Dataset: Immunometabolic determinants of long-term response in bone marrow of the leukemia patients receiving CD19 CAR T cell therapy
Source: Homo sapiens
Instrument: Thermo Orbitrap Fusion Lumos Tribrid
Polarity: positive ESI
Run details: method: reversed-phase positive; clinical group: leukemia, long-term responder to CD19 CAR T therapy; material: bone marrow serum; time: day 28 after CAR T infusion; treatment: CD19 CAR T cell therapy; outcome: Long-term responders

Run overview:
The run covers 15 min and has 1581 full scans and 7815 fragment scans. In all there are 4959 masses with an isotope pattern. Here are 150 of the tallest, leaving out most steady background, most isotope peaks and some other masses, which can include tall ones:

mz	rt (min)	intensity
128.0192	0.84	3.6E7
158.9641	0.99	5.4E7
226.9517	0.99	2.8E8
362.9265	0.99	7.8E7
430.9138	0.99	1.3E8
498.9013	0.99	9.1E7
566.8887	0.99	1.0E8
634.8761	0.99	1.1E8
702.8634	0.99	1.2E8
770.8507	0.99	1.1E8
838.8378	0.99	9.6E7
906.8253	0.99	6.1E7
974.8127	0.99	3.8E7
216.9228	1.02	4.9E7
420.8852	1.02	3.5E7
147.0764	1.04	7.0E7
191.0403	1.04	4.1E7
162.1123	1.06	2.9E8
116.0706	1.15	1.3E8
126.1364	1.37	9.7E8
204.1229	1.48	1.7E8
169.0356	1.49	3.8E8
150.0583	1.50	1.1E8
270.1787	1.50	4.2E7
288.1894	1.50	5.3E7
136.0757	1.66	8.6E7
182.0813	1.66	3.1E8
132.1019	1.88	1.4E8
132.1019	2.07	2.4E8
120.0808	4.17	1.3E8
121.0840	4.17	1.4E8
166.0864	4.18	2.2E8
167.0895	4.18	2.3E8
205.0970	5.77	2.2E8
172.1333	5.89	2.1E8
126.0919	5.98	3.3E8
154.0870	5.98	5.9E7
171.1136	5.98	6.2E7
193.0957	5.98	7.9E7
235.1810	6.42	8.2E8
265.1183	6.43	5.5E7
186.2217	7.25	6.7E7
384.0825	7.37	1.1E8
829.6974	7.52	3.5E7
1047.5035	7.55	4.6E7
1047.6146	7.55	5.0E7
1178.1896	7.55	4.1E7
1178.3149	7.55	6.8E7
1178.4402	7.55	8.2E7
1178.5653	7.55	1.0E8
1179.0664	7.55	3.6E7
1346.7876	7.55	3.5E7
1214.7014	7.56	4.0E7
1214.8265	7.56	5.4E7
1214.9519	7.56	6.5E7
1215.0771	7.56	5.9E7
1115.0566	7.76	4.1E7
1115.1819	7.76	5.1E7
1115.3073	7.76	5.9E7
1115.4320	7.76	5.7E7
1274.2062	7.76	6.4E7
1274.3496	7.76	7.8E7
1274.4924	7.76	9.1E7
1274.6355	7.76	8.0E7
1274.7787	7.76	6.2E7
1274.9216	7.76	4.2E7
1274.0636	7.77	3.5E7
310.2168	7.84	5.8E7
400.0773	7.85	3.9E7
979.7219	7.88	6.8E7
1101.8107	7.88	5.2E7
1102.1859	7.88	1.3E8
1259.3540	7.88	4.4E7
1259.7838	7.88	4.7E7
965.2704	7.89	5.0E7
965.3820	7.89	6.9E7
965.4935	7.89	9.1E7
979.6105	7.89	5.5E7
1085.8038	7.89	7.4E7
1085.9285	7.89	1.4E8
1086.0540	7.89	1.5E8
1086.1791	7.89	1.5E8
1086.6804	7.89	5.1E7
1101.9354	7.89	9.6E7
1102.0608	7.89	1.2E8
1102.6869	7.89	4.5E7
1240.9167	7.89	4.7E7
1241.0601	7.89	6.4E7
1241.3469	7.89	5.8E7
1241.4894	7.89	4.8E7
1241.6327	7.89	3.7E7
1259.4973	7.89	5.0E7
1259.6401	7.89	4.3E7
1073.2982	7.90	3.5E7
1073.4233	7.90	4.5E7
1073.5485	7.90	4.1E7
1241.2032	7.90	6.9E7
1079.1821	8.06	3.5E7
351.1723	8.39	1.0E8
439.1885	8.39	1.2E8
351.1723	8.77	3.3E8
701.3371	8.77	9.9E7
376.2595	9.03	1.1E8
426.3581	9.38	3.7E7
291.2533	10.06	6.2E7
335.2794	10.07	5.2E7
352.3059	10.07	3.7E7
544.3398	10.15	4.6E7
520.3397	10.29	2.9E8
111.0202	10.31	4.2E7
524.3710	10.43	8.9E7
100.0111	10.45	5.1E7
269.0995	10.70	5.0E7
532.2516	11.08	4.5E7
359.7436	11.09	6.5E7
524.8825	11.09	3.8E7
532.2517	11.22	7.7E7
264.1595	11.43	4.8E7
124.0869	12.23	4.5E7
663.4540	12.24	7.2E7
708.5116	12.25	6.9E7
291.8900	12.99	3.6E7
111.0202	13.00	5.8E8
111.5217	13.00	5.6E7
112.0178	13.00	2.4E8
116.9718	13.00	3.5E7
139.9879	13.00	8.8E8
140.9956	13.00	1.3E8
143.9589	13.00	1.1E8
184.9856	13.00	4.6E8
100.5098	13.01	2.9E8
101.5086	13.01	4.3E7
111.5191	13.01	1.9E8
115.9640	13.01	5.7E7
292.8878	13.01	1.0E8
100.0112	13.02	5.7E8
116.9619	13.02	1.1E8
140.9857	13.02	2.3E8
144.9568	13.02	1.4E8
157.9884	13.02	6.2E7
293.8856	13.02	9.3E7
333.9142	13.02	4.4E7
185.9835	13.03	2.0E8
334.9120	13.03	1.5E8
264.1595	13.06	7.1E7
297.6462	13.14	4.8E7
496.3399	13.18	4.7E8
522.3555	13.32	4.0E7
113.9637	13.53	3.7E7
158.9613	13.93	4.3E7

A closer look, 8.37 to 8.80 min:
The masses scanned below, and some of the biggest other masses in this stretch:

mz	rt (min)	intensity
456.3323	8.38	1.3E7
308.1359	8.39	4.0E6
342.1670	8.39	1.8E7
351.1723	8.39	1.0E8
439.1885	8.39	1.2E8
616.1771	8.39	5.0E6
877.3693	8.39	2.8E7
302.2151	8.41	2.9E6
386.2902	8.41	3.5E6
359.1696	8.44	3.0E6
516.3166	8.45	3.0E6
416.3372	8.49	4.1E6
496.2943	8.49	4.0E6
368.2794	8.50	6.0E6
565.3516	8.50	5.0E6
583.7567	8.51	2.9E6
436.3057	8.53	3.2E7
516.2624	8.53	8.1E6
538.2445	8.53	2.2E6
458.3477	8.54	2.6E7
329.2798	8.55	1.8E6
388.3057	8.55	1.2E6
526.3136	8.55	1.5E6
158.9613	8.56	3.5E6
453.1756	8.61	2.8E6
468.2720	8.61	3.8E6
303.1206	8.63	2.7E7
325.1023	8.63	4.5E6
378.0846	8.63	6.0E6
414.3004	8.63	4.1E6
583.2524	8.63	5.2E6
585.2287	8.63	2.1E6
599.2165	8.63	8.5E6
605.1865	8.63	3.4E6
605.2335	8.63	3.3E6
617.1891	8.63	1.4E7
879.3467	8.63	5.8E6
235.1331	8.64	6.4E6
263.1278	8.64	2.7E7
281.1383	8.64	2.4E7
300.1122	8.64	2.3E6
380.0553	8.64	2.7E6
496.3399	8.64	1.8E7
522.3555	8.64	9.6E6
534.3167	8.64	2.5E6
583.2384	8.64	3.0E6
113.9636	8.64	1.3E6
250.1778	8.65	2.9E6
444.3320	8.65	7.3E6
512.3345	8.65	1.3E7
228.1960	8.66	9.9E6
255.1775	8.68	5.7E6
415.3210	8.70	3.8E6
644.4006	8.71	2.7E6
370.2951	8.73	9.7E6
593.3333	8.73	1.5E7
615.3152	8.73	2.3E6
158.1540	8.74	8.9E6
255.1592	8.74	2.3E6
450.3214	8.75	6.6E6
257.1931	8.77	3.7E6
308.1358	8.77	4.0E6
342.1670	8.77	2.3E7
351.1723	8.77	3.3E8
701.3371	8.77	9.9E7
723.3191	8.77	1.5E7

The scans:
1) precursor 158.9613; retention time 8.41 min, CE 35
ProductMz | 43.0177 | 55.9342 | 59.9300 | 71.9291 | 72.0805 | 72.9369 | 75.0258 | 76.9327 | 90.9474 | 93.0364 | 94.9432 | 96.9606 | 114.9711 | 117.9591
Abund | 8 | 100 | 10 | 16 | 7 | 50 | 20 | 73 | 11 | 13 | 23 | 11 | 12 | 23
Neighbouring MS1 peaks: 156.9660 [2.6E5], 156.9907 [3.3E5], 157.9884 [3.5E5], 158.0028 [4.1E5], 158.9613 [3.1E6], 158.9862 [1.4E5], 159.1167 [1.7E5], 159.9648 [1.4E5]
Likely salt cluster ion. (p = 0.97)

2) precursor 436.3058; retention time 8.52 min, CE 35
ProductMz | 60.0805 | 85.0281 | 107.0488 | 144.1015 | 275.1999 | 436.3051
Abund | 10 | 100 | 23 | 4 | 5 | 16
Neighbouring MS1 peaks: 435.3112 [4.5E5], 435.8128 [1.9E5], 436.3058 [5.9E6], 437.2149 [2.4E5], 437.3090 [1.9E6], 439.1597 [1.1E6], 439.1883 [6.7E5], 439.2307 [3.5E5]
Level 3: CAR 18:4;O | C25H41NO5 | [M+H]+. The places of the oxygens and of any double bond are not determined.

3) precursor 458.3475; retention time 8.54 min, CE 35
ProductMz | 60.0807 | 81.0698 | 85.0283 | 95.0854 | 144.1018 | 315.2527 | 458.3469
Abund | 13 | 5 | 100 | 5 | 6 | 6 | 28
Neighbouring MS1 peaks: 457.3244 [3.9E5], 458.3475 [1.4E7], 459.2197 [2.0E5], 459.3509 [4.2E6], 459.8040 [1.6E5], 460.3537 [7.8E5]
Lipid: CAR 18:1;O2 (C25H47NO6, [M+H]+).

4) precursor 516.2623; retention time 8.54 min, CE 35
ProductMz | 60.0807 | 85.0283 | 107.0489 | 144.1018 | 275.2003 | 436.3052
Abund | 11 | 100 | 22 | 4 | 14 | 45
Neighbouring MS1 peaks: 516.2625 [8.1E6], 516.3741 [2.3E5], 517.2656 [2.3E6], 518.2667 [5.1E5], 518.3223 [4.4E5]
Likely formula C25H41NO8S ([M+H]+, ion C25H42NO8S+). (p = 0.96).
Chance of each structure for C25H41NO8S [M+H]+:
  C[N+](C)(C)CC(CC(=O)[O-])OC(=O)CCCCCCCCCCCc1cccc(OS(=O)(=O)O)c1 (in silico), p=0.12
  C[N+](C)(C)CC(CC(=O)[O-])OC(=O)CCCCCCCCCCCc1ccc(OS(=O)(=O)O)cc1 (in silico), p=0.09
  none of these, p=0.79

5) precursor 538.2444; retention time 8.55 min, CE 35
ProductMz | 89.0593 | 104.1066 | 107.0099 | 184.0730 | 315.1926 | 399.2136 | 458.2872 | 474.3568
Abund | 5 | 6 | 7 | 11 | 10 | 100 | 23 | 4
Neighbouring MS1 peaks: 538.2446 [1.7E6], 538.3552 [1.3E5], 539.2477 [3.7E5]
Elutes with scan 4, and the two masses fit one molecule, C25H41NO8S, as [M+H]+ there and [M+Na]+ here. So this ion is probably C25H41NNaO8S+.

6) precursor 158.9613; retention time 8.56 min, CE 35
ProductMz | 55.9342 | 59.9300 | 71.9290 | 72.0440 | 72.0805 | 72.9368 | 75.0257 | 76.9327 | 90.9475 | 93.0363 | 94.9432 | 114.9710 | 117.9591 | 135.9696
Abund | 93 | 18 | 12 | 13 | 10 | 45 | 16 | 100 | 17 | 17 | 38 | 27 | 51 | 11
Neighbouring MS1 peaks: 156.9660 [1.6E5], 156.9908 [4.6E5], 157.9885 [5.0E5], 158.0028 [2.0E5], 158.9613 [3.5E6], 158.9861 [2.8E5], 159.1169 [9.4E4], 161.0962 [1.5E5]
Likely salt cluster ion. This scan alone may not settle the call. (p = 0.95)

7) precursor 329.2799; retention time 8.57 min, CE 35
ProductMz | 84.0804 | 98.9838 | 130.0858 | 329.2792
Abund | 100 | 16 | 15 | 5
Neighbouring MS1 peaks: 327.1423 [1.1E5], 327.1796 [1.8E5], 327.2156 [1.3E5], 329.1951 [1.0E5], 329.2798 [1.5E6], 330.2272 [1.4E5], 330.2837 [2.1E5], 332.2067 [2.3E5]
C18H36N2O3, seen as [M+H]+. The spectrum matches Lauroyl Lysine, C(CCCCCCCCCC)C(=O)NCCCCC(N)C(=O)O (MSI level 2). Ambiguous: Lys-C12:0 fits too.

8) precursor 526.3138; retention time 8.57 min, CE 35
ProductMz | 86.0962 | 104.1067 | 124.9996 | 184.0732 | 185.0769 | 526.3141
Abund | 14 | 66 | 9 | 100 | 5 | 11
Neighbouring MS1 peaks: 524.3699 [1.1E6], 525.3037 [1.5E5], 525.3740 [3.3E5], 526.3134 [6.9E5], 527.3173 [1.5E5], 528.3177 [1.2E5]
A weak lead: PC 16:0;O, C24H48NO9P, [M+H]+. (p = 0.92)

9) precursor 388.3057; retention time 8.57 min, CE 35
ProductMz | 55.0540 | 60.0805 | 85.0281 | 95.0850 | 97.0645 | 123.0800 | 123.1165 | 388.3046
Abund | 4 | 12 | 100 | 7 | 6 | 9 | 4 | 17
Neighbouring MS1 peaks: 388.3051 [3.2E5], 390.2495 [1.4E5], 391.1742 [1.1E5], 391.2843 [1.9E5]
Lipid: CAR 14:0;O (C21H41NO5, [M+H]+).

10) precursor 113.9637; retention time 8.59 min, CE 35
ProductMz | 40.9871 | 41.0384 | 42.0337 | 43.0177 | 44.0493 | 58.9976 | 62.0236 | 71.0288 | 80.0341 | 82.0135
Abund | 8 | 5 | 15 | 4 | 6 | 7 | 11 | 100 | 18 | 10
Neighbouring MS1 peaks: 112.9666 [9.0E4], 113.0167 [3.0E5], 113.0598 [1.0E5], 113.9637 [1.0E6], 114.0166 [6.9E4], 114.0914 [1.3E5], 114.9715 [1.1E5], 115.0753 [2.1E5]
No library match. No formula scored well.

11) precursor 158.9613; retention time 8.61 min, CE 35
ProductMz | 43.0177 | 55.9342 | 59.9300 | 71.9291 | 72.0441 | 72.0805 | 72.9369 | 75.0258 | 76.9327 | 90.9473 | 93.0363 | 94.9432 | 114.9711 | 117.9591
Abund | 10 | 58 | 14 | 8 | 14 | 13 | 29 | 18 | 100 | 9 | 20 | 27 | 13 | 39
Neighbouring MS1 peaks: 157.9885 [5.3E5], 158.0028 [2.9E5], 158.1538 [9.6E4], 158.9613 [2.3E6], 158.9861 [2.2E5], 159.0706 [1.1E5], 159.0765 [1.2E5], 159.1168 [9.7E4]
Likely salt cluster ion. This scan alone may not settle the call. (p = 0.95)

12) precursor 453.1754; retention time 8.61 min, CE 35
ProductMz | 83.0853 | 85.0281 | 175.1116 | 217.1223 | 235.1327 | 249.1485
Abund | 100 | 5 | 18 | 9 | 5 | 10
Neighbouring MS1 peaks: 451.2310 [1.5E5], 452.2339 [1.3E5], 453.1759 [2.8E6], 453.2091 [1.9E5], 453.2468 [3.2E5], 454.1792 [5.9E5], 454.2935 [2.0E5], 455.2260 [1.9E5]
Ion formula C22H29O10+; adduct and structure open. (p = 0.92) Class: Benzene and substituted derivatives.

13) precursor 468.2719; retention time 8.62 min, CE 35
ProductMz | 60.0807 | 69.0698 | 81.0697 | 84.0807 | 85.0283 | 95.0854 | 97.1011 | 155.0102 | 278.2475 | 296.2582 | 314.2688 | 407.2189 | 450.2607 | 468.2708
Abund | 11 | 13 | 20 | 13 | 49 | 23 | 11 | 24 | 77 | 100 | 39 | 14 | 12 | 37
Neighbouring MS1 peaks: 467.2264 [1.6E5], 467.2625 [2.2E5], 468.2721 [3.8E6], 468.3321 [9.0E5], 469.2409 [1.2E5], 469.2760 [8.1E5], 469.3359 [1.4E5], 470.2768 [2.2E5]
Level 4: C21H42NO8P | [M+H]+.

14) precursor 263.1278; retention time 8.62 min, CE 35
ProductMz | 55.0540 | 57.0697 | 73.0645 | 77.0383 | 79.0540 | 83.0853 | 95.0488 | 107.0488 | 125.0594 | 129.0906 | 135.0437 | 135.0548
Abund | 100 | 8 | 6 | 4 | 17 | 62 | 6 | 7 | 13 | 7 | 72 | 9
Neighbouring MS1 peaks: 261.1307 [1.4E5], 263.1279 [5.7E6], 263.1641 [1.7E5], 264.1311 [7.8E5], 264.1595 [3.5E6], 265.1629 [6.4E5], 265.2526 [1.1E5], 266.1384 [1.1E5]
Ion formula C15H19O4+; adduct and structure open. (p = 1.00)

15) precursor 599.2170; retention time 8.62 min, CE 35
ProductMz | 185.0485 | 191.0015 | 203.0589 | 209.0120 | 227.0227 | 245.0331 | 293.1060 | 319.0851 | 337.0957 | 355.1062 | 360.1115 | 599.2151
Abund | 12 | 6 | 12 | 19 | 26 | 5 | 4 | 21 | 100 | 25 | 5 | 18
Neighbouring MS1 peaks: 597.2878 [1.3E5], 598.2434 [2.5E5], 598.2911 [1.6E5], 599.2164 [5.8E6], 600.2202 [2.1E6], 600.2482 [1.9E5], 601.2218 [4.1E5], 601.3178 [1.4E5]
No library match. Tentative formulas, best first: C28H41O10P2+, score 0.63; C29H35N4O8S+, score 0.15. The first would be C28H40O10P2 as [M+H]+.

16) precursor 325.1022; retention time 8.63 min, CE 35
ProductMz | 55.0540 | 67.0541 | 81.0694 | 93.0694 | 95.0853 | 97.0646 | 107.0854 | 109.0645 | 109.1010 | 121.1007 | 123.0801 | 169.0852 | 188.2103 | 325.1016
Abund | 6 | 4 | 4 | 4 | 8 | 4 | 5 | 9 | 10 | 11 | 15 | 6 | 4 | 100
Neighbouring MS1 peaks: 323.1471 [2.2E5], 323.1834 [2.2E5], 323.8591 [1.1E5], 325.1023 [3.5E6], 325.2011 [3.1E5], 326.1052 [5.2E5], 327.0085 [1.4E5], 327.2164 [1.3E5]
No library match. Tentative formulas, best first: C10H23NaO8P+, score 0.69. The first would be C10H23O8P as [M+Na]+. Low-mass fragments fit 123.0801 C8H11O+, 121.1007 C9H13+, 109.1010 C8H13+, 109.0645 C7H9O+, 95.0853 C7H11+.

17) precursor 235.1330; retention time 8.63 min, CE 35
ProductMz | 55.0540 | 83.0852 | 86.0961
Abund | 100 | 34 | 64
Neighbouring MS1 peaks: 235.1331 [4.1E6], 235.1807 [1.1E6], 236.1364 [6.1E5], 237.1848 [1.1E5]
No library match. No formula scored well. Low-mass fragments fit 86.0961 C5H12N+, 83.0852 C6H11+, 55.0540 C4H7+. Often a marker: 86.0961 (leucine or isoleucine immonium); isomers are possible.

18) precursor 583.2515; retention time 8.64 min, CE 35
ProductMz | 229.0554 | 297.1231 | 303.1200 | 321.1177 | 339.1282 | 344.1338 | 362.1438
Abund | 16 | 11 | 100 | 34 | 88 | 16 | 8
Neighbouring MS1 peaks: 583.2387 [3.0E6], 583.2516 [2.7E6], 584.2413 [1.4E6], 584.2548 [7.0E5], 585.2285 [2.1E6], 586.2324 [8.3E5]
[2M+Na]+ of C15H20O5; best candidate, uncertain: 3-(4-carboxy-4-methylpentoxy)-4-methylbenzoic acid, Cc1ccc(C(=O)O)cc1OCCCC(C)(C)C(=O)O. This ion alone may not settle the call. (p = 0.62) The spectrum may be mixed.

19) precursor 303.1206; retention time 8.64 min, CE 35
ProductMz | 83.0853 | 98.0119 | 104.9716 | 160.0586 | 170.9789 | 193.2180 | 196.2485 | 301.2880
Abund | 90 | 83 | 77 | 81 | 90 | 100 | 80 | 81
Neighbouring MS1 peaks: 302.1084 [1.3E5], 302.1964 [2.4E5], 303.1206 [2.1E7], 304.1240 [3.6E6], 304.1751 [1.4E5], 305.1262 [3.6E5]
Elutes with scan 18, and together they fit one molecule, C15H20O5, as [2M+Na]+ there and [M+Na]+ here. That would make the ion C15H20NaO5+.

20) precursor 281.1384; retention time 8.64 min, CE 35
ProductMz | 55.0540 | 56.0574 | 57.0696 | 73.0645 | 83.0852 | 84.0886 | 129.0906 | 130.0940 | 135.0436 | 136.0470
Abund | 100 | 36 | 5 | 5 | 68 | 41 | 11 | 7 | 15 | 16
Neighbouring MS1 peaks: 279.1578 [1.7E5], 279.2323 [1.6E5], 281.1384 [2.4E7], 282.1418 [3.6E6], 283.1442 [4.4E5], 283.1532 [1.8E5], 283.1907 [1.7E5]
Comes out with scan 18, and the two masses fit one molecule, C15H20O5, as [2M+Na]+ there and [M+H]+ here. [M+H]+ of C15H20O5; a weak lead is 3-(4-carboxy-4-methylpentoxy)-4-methylbenzoic acid, Cc1ccc(C(=O)O)cc1OCCCC(C)(C)C(=O)O or something close to it. (p = 0.51).
Chance of each structure for C15H20O5 [M+H]+:
  3-(4-carboxy-4-methylpentoxy)-4-methylbenzoic acid, Cc1ccc(C(=O)O)cc1OCCCC(C)(C)C(=O)O, p=0.38
  none of these, p=0.62

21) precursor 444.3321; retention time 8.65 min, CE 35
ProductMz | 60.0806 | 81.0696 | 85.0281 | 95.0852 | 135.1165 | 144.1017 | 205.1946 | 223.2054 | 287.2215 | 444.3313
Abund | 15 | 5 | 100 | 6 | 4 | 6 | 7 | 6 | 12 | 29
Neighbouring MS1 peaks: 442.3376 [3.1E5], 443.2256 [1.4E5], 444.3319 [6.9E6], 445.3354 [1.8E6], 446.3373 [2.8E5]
acylcarnitine; CAR 17:1;O2; C24H45NO6; [M+H]+. The places of the oxygens and of any double bond are not determined.

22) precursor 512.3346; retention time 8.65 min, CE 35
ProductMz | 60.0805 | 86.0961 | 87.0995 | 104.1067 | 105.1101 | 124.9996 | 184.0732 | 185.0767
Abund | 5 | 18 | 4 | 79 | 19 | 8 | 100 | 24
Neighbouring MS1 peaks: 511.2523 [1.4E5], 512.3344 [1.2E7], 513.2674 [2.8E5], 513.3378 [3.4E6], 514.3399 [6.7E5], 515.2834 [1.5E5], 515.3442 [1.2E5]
A weak lead: LPC 16:0;O, C24H50NO8P, [M+H]+. (p = 0.98)

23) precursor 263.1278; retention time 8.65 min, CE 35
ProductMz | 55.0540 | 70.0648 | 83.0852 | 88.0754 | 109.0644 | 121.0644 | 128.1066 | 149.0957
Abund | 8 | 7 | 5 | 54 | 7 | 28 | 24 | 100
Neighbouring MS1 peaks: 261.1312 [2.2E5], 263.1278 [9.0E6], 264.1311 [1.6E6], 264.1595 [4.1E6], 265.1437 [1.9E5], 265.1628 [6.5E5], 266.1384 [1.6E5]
Appears at about the same time as scan 18, and together they fit one molecule, C15H20O5, as [2M+Na]+ there and [M+H-H2O]+ here. So this ion is probably C15H19O4+.

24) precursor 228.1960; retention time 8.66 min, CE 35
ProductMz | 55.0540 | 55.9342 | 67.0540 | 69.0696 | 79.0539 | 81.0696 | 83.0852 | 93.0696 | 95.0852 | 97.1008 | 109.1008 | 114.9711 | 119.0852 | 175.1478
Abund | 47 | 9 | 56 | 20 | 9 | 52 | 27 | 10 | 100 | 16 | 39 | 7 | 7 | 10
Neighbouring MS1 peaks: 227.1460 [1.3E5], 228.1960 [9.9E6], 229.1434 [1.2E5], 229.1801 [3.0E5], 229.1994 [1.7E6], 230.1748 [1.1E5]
Ion formula C13H26NO2+; adduct and structure open. (p = 1.00)

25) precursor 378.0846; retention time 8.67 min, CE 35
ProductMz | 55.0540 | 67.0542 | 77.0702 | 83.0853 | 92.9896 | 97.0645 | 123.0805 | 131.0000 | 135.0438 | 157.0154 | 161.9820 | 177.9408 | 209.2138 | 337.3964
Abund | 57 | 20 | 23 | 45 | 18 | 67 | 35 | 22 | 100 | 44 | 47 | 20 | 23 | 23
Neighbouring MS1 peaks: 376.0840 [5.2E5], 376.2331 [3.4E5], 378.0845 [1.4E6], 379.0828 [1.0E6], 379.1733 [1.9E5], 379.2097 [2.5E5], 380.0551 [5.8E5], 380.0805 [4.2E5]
Tentative composition C13H17N5NaO5S+. This ion alone may not settle the call. (p = 0.64)

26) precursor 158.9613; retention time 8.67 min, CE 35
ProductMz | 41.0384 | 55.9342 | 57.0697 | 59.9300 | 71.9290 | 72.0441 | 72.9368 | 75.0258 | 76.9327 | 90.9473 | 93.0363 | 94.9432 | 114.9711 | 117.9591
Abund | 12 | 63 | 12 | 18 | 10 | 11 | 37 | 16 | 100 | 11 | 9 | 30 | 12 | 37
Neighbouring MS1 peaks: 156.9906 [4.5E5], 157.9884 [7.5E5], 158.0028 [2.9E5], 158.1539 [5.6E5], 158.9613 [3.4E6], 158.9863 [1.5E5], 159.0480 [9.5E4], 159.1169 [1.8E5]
Likely salt cluster ion. This scan alone may not settle the call. (p = 0.78)

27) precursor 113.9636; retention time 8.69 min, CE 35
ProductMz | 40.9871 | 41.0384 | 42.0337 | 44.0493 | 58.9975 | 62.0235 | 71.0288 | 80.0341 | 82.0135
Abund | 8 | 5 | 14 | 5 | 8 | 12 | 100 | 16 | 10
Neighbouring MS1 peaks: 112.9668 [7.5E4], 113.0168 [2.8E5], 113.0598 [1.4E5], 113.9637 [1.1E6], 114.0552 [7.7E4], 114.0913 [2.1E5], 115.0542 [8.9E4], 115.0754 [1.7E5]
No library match. No formula scored well.

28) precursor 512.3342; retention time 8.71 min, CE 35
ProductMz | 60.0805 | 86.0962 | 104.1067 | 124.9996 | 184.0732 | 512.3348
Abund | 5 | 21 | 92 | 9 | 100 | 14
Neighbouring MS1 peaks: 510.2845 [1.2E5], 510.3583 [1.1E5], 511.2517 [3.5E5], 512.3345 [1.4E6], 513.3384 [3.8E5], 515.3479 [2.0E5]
A weak lead: LPC 16:0;O, C24H50NO8P, [M+H]+. (p = 0.99)

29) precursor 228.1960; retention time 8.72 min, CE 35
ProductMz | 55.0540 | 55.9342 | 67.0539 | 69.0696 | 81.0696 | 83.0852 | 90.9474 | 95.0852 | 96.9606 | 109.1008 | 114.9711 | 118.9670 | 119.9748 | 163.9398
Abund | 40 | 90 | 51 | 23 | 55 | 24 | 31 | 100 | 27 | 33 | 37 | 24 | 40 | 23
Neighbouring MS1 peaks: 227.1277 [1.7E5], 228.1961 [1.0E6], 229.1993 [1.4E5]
Tentative composition C13H26NO2+. Much of the strong signal is not assigned to this ion.

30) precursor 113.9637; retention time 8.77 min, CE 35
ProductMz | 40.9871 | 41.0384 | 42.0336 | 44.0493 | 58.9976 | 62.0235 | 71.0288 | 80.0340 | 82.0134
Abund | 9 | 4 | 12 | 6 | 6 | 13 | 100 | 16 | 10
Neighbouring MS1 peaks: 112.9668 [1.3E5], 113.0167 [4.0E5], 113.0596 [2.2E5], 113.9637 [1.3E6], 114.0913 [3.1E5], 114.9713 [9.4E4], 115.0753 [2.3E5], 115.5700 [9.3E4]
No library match. No formula scored well.

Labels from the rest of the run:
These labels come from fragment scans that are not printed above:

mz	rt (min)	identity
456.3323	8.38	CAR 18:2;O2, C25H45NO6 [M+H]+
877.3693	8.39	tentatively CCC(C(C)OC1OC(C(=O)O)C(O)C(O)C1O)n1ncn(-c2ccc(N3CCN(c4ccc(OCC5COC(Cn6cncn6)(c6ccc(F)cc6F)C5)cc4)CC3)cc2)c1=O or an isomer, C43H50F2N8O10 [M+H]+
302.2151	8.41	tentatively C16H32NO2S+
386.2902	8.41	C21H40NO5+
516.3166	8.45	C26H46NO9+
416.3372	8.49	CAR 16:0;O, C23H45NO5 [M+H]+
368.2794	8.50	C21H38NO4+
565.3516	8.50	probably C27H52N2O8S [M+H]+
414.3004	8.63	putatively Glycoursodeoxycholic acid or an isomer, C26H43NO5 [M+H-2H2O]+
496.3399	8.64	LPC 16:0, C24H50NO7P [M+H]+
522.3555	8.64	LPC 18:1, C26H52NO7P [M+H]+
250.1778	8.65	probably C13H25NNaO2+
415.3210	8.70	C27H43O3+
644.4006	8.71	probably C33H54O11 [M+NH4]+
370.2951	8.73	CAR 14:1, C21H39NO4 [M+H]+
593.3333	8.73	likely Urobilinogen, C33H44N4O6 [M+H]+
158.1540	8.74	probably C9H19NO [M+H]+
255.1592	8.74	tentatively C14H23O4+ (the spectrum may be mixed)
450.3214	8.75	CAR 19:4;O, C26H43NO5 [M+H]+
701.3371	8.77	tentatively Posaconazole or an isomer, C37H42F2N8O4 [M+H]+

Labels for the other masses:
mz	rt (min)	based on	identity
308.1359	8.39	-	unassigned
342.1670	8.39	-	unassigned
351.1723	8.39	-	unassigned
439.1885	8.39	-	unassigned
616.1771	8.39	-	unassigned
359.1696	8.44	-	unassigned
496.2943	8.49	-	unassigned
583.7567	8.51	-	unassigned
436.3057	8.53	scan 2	CAR 18:4;O, C25H41NO5 [M+H]+
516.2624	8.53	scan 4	probably C25H41NO8S [M+H]+
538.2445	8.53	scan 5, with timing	probably [M+Na]+ of the molecule that gives 516.2624 (C25H41NO8S)
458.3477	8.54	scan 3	CAR 18:1;O2, C25H47NO6 [M+H]+
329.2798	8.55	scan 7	putatively Lauroyl Lysine or an isomer, C18H36N2O3 [M+H]+
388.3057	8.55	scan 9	CAR 14:0;O, C21H41NO5 [M+H]+
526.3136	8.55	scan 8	tentatively PC 16:0;O, C24H48NO9P [M+H]+
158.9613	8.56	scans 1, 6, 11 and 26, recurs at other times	probably a salt cluster ion (perhaps background, or a peak's tail)
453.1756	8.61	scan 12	C22H29O10+
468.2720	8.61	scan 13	probably C21H42NO8P [M+H]+
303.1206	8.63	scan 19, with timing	probably [M+Na]+ of the molecule that gives 281.1383 (C15H20O5)
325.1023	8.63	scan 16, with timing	probably [M+2Na-H]+ of the molecule that gives 281.1383 (C15H20O5)
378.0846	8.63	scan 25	tentatively C13H17N5NaO5S+
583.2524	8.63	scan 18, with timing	probably [2M+Na]+ of the molecule that gives 281.1383 (C15H20O5)
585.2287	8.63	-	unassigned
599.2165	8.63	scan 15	unassigned
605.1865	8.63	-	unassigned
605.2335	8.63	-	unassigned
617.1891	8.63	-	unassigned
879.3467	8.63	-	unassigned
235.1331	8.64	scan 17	unassigned
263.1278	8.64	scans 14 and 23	C15H19O4+
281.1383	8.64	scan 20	tentatively 3-(4-carboxy-4-methylpentoxy)-4-methylbenzoic acid or an isomer, C15H20O5 [M+H]+
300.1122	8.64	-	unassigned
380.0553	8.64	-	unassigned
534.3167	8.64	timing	probably [M+Na]+ of the molecule that gives 512.3345 (tentatively LPC 16:0;O)
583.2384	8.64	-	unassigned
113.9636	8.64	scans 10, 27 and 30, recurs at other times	unassigned (perhaps background, or a peak's tail)
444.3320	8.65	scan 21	CAR 17:1;O2, C24H45NO6 [M+H]+
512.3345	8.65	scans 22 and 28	tentatively LPC 16:0;O, C24H50NO8P [M+H]+
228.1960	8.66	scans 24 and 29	C13H26NO2+
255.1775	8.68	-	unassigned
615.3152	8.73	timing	probably [M+Na]+ of the molecule that gives 593.3333 (likely Urobilinogen)
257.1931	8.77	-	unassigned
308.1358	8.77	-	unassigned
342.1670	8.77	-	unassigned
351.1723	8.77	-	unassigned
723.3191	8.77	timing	probably [M+Na]+ of the molecule that gives 701.3371 (tentatively Posaconazole or an isomer)

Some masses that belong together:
- At 8.53 min, 2 masses probably come from one molecule, C25H41NO8S: 516.2624 [M+H]+ and 538.2445 [M+Na]+.
- At 8.64 min, 4 masses probably come from one molecule, tentatively 3-(4-carboxy-4-methylpentoxy)-4-methylbenzoic acid or an isomer (C15H20O5): 281.1383 [M+H]+, 303.1206 [M+Na]+, 325.1023 [M+2Na-H]+ and 583.2524 [2M+Na]+.
- At 8.65 min, 2 masses probably come from one molecule, tentatively LPC 16:0;O (C24H50NO8P): 512.3345 [M+H]+ and 534.3167 [M+Na]+.
- At 8.73 min, 2 masses probably come from one molecule, likely Urobilinogen (C33H44N4O6): 593.3333 [M+H]+ and 615.3152 [M+Na]+.
- At 8.77 min, 2 masses probably come from one molecule, tentatively Posaconazole or an isomer (C37H42F2N8O4): 701.3371 [M+H]+ and 723.3191 [M+Na]+.